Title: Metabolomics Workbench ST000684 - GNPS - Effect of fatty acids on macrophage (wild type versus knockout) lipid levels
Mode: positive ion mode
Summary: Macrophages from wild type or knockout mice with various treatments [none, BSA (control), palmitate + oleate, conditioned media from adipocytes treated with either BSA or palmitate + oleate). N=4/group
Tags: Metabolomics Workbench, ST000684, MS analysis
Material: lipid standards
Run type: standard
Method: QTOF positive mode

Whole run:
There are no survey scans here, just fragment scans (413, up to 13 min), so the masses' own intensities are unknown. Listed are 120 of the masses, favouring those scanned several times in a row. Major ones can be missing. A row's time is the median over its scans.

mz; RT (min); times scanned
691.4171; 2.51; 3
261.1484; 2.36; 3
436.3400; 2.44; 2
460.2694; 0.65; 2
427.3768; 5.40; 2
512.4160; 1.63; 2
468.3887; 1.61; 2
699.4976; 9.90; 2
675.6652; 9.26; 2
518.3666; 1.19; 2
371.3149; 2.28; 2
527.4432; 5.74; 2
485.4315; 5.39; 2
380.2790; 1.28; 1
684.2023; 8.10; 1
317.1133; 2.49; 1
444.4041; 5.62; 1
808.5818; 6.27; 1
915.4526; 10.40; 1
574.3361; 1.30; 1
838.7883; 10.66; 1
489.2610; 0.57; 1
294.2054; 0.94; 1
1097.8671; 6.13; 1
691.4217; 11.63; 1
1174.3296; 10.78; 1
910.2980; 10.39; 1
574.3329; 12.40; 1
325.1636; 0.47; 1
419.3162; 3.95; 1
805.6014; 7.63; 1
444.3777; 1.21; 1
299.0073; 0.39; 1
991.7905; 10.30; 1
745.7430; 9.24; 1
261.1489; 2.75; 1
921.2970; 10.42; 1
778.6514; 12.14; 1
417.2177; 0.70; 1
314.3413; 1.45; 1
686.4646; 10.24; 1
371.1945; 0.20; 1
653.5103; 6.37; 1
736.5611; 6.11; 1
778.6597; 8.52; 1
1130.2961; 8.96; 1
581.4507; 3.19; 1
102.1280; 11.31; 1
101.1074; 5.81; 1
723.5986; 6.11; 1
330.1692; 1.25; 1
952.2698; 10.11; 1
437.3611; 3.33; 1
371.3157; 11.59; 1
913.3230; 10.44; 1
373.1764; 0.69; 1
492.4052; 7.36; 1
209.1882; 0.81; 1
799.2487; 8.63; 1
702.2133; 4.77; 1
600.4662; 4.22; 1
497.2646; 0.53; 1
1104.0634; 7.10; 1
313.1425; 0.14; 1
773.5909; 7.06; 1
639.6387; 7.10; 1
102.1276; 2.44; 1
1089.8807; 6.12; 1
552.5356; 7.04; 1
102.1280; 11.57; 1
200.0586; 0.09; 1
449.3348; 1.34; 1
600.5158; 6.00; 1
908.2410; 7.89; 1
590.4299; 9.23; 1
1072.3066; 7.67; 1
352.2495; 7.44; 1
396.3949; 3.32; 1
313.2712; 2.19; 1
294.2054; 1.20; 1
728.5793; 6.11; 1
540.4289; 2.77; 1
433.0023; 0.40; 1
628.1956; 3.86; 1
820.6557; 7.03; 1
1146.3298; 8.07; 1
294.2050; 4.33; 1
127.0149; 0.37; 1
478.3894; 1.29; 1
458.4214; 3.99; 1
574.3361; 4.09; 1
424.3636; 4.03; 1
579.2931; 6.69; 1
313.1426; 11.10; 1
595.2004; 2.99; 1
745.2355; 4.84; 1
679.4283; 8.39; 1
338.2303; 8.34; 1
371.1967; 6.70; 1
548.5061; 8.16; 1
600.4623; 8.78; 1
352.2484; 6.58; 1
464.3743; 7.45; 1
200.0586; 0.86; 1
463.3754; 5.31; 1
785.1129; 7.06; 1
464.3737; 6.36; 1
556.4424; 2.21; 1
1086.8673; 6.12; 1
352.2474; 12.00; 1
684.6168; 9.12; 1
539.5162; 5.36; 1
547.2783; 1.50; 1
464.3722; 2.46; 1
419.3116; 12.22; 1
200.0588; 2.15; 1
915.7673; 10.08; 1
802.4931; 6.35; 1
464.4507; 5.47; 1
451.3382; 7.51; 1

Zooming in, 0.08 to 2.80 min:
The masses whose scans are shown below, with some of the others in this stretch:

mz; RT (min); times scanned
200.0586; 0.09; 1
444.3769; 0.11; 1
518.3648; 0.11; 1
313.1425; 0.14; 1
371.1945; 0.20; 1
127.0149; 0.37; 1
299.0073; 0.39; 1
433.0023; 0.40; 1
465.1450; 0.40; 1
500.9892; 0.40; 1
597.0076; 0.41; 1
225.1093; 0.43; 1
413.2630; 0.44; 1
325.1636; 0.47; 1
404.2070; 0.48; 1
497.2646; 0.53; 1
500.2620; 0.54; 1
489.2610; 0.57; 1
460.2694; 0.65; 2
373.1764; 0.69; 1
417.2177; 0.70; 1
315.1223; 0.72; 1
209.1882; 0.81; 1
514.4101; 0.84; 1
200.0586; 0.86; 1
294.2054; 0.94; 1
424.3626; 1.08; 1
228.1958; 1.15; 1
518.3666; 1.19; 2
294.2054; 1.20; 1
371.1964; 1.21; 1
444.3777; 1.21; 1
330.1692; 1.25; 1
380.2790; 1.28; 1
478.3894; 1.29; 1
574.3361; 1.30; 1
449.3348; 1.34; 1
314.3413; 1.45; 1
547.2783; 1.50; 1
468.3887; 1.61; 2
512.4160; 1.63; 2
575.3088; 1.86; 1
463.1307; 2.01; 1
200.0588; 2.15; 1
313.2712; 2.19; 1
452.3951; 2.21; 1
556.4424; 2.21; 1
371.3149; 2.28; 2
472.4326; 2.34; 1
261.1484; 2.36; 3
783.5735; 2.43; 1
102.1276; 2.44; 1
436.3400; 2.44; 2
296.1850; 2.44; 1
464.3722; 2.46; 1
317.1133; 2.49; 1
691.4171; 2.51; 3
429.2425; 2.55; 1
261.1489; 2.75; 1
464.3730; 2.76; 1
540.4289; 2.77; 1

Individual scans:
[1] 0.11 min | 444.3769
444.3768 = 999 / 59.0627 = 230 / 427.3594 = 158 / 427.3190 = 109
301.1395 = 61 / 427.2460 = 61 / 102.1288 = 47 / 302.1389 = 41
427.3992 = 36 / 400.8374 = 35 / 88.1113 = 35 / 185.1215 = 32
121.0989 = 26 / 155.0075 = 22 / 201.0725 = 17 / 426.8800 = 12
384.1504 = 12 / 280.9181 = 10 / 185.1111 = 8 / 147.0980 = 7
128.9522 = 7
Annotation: Low-mass fragments fit 102.1288 C6H16N+, 88.1113 C5H14N+. Formula: undetermined. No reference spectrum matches.

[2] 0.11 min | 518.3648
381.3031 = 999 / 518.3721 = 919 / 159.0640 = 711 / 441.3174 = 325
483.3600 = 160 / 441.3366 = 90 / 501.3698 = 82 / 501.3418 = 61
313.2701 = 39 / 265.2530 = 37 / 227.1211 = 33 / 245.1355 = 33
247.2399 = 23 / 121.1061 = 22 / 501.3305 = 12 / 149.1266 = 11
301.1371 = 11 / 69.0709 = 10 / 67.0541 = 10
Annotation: Fragments: 501.3418 C27H49O8+, 441.3174 C25H45O6+, 159.0640 C7H11O4+. Ion formula C27H52NO8+; adduct and structure open.

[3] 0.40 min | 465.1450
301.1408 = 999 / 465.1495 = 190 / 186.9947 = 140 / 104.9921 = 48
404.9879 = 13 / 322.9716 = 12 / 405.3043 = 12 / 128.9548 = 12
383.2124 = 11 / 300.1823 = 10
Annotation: Tentative formulas, best first: C20H25N4O7S+ 0.14. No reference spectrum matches.

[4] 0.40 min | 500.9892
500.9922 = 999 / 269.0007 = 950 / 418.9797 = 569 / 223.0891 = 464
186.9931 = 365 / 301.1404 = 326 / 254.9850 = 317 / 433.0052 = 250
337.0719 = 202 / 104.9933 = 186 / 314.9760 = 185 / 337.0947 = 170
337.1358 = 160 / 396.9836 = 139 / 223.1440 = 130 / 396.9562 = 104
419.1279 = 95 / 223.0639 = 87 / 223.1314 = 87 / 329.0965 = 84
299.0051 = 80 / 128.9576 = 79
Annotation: Tentative formulas, best first: C17H23BrKN2O4S2+ 0.29. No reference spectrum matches.

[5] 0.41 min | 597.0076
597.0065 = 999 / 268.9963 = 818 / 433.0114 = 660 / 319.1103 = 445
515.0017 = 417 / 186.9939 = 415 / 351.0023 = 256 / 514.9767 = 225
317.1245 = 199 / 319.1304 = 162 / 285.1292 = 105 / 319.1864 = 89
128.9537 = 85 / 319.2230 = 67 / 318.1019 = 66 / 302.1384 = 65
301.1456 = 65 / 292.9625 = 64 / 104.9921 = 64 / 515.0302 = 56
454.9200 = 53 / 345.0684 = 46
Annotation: Reads as salt cluster ion (C14H21O14Na8+).

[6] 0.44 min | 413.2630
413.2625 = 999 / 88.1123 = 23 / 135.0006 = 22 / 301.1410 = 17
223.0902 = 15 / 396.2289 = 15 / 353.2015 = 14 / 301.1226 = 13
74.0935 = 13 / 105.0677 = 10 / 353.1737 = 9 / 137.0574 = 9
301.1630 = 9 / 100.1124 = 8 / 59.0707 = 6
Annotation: Low-mass fragments fit 100.1124 C6H14N+, 88.1123 C5H14N+. Formula: undetermined. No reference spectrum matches.

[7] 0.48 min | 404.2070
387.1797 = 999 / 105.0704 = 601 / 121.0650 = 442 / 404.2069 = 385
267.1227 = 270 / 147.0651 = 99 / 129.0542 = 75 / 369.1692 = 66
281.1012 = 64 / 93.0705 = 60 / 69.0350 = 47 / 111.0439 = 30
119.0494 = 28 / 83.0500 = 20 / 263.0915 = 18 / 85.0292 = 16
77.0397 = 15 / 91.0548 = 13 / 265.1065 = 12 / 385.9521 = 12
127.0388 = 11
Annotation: Ion C22H30NO6+, likely [M+NH4]+ of C22H26O6; structure open.
Structure candidates for C22H26O6 [M+NH4]+, most likely first: Cc1ccc(C2OC3COC(c4ccc(C)cc4)OC3C(C(O)CO)O2)cc1, p=0.47; Cc1cccc(C2OC3COC(c4cccc(C)c4)OC3C(C(O)CO)O2)c1, p=0.06; Cc1ccccc1C1OC2COC(c3ccccc3C)OC2C(C(O)CO)O1, p=0.05; Cc1ccc(C2OCC(C3OC(c4ccc(C)cc4)OC3C(O)CO)O2)cc1, p=0.04; something else, p=0.38

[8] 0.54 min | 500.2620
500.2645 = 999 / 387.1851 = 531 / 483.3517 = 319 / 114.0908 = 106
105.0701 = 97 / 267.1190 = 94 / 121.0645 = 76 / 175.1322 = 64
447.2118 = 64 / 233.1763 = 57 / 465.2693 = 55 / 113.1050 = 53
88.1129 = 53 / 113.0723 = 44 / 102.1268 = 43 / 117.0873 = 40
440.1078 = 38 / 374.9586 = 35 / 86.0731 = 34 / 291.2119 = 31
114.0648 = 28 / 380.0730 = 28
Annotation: Low-mass fragments fit 105.0701 C8H9+, 102.1268 C6H16N+, 88.1129 C5H14N+. Formula: undetermined. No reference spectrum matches.

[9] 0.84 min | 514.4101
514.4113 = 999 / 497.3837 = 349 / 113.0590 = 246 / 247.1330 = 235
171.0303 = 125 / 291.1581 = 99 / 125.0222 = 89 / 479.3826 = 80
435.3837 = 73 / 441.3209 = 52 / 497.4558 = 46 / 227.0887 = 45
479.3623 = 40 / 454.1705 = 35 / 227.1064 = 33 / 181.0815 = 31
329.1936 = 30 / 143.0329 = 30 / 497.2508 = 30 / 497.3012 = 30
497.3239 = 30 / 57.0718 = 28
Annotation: Neutral losses: NH3 to 497.3837. Tentative formulas, best first: C29H56NO6+ 0.84. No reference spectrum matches.

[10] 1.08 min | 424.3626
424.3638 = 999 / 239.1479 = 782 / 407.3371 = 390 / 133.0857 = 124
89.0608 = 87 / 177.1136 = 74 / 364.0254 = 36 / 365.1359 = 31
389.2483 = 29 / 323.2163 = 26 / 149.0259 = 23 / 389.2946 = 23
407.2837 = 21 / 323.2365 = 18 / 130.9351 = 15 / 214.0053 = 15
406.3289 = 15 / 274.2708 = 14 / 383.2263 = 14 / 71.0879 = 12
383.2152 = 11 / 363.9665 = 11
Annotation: [M+NH4]+ of C22H46O6: Laureth-5, CCCCCCCCCCCCOCCOCCOCCOCCOCCO, or an isomer much like it. Class: Organooxygen compounds.
Structure candidates for C22H46O6 [M+NH4]+, most likely first: Laureth-5, CCCCCCCCCCCCOCCOCCOCCOCCOCCO, p=0.38; CCCCCCCCCCC(C)OCCOCCOCCOCCOCCO, p=0.04; something else, p=0.58

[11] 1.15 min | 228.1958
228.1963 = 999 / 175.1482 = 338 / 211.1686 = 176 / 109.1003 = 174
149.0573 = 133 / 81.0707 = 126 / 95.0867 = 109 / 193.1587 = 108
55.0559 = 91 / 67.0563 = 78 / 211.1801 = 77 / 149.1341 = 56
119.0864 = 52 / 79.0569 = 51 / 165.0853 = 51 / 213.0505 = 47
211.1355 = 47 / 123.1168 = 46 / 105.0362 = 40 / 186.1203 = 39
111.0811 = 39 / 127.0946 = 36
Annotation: Assigned product ions: 211.1686 C13H23O2+, 175.1482 C13H19+, 109.1003 C8H13+, 81.0707 C6H9+. Ion formula C13H26NO2+; adduct and structure open.

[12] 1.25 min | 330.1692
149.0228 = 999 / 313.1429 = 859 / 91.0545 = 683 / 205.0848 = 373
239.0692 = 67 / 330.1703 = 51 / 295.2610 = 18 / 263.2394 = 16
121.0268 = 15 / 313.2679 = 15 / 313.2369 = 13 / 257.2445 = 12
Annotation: [M+NH4]+ of C19H20O4: Benzyl butyl phthalate, CCCCOC(=O)c1ccccc1C(=O)OCc1ccccc1, or an isomer much like it. Class: Benzene and substituted derivatives.

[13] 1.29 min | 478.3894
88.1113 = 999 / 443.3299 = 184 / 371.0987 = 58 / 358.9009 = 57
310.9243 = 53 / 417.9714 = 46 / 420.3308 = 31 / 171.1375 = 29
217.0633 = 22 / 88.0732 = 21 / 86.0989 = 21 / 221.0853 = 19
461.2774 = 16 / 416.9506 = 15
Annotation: Low-mass fragments fit 88.1113 C5H14N+. Tentative formulas, best first: C29H52NO4+ 0.29. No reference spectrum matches.

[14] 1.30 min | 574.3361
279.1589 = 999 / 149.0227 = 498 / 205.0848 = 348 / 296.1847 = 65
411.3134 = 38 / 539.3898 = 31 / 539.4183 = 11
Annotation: Best ion formula, uncertain: C32H48NO8+. This ion alone may not settle the call.

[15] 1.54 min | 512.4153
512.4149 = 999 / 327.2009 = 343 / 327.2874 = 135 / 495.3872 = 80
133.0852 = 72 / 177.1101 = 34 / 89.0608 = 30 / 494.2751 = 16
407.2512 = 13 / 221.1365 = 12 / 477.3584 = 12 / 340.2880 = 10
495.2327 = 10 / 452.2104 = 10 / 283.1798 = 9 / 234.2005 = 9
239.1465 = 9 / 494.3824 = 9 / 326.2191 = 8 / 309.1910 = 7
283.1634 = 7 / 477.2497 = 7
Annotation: Assigned ions: 495.3872 C26H55O8+, 327.2009 C14H31O8+, 133.0852 C6H13O3+, 89.0608 C4H9O2+. Ion C26H58NO8+, likely [M+NH4]+ of C26H54O8; structure open.
Structure candidates for C26H54O8 [M+NH4]+, most likely first: Dodecylheptaglycol, CCCCCCCCCCCCOCCOCCOCCOCCOCCOCCOCCO, p=0.18; CCCCCCCCCCC(C)OCCOCCOCCOCCOCCOCCOCCO (in silico), p=0.07; CCCCCCCC(CCCC)OCCOCCOCCOCCOCCOCCOCCO, p=0.06; something else, p=0.69

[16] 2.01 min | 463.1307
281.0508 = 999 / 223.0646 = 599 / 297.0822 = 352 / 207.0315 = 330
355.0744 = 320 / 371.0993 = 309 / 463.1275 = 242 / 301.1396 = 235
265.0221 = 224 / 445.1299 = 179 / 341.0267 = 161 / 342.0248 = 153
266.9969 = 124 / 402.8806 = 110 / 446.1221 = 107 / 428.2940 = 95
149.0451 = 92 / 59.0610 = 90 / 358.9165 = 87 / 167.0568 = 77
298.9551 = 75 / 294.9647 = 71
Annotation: Likely siloxane background ion. A better scan would help confirm this.

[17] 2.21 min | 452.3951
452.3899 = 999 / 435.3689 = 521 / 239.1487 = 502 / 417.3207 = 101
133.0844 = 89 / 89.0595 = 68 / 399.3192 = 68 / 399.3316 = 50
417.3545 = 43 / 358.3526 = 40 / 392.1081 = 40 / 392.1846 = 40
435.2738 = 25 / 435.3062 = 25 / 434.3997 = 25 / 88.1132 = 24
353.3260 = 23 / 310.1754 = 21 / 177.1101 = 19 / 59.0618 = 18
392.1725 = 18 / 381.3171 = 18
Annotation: Neutral losses: NH3 to 435.3689. Low-mass fragments fit 89.0595 C4H9O2+. Formula: undetermined. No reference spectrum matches.

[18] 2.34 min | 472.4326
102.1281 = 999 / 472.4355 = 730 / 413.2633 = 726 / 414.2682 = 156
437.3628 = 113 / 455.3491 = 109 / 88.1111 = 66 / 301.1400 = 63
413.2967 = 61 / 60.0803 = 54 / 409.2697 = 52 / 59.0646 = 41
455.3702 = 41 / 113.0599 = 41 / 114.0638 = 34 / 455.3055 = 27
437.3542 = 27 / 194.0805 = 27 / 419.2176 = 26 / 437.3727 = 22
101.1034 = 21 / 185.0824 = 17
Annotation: Low-mass fragments fit 102.1281 C6H16N+, 88.1111 C5H14N+, 60.0803 C3H10N+. Formula: undetermined. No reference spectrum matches.

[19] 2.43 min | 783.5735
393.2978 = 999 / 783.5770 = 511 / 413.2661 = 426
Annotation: Ion C46H80NaO8+, likely [M+Na]+ of C46H80O8; structure open.

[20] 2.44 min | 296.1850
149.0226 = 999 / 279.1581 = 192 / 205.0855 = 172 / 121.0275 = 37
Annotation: Neutral losses: NH3 to 279.1581. Likely Dibutyl phthalate, CCCCOC(=O)c1ccccc1C(=O)OCCCC or a close isomer (C16H22O4, [M+NH4]+).
Structure candidates for C16H22O4 [M+NH4]+, most likely first: Dibutyl phthalate, CCCCOC(=O)c1ccccc1C(=O)OCCCC, p=0.45; Diisobutyl phthalate, CC(C)COC(=O)c1ccccc1C(=O)OCC(C)C, p=0.03; something else, p=0.52

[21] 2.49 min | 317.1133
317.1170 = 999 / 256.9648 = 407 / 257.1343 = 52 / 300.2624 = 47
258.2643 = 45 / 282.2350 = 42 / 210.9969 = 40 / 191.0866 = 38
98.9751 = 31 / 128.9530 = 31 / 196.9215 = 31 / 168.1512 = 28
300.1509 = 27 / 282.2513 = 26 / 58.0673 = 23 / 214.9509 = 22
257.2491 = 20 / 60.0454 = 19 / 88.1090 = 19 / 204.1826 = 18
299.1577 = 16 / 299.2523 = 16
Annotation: Comes out with scan 20, and together they fit one molecule, C16H22O4, as [M+NH4]+ there and [M+K]+ here. That would make the ion C16H22KO4+.

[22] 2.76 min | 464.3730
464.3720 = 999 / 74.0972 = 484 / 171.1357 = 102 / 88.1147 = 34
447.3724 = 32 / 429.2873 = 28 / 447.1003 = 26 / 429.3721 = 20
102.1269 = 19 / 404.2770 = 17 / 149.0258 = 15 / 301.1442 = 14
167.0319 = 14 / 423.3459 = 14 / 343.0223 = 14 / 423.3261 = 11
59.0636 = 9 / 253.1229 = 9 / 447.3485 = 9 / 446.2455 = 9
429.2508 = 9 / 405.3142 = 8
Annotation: Low-mass fragments fit 74.0972 C4H12N+. Tentative formulas, best first: C28H50NO4+ 0.63. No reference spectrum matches.

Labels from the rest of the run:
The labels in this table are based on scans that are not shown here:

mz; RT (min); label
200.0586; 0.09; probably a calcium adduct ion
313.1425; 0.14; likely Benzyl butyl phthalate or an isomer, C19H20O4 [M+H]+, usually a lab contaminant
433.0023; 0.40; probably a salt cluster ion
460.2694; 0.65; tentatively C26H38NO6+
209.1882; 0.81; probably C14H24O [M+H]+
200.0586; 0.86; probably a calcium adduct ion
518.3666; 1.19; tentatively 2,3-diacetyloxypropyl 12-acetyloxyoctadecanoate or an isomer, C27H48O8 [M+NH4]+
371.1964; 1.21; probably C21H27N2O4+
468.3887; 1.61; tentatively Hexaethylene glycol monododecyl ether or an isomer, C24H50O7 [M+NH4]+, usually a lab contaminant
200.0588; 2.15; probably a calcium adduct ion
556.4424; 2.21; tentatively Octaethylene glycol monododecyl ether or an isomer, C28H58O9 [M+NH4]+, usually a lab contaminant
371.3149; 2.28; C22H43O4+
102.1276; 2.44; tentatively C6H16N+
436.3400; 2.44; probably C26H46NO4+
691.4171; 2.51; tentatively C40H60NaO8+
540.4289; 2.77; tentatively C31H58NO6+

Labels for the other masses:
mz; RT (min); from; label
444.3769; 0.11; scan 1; unassigned
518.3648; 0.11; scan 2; C27H52NO8+
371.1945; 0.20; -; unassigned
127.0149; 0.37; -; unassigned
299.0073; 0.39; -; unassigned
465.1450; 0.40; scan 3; unassigned
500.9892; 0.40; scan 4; unassigned
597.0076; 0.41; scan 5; probably a salt cluster ion
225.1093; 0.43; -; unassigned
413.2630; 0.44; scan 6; unassigned
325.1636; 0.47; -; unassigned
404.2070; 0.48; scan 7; probably C22H26O6 [M+NH4]+
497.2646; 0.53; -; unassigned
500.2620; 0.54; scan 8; unassigned
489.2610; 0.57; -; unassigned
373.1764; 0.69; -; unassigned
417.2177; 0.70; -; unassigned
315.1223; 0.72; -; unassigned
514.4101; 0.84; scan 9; unassigned
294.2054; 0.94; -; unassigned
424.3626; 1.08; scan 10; Laureth-5 or an isomer, C22H46O6 [M+NH4]+, usually a lab contaminant
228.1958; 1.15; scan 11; C13H26NO2+
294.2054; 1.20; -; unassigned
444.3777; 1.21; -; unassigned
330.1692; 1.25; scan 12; Benzyl butyl phthalate or an isomer, C19H20O4 [M+NH4]+, usually a lab contaminant
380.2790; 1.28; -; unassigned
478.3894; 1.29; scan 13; unassigned
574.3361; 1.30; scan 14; tentatively C32H48NO8+
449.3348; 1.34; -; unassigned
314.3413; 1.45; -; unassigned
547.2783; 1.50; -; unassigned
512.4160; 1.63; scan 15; probably C26H54O8 [M+NH4]+
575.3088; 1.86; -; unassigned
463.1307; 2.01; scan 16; probably a siloxane background ion
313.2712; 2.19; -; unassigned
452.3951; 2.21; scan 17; unassigned
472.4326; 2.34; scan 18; unassigned
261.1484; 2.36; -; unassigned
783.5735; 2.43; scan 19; probably C46H80O8 [M+Na]+
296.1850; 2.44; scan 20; likely Dibutyl phthalate or an isomer, C16H22O4 [M+NH4]+, usually a lab contaminant
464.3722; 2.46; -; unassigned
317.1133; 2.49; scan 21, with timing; probably [M+K]+ of the molecule that gives 296.1850 (likely Dibutyl phthalate or an isomer), usually a lab contaminant
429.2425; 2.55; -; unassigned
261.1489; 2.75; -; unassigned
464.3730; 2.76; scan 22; unassigned

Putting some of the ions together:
- At 2.44 min, 2 masses probably come from one molecule, likely Dibutyl phthalate or an isomer (C16H22O4), usually a lab contaminant: 296.1850 [M+NH4]+ and 317.1133 [M+K]+.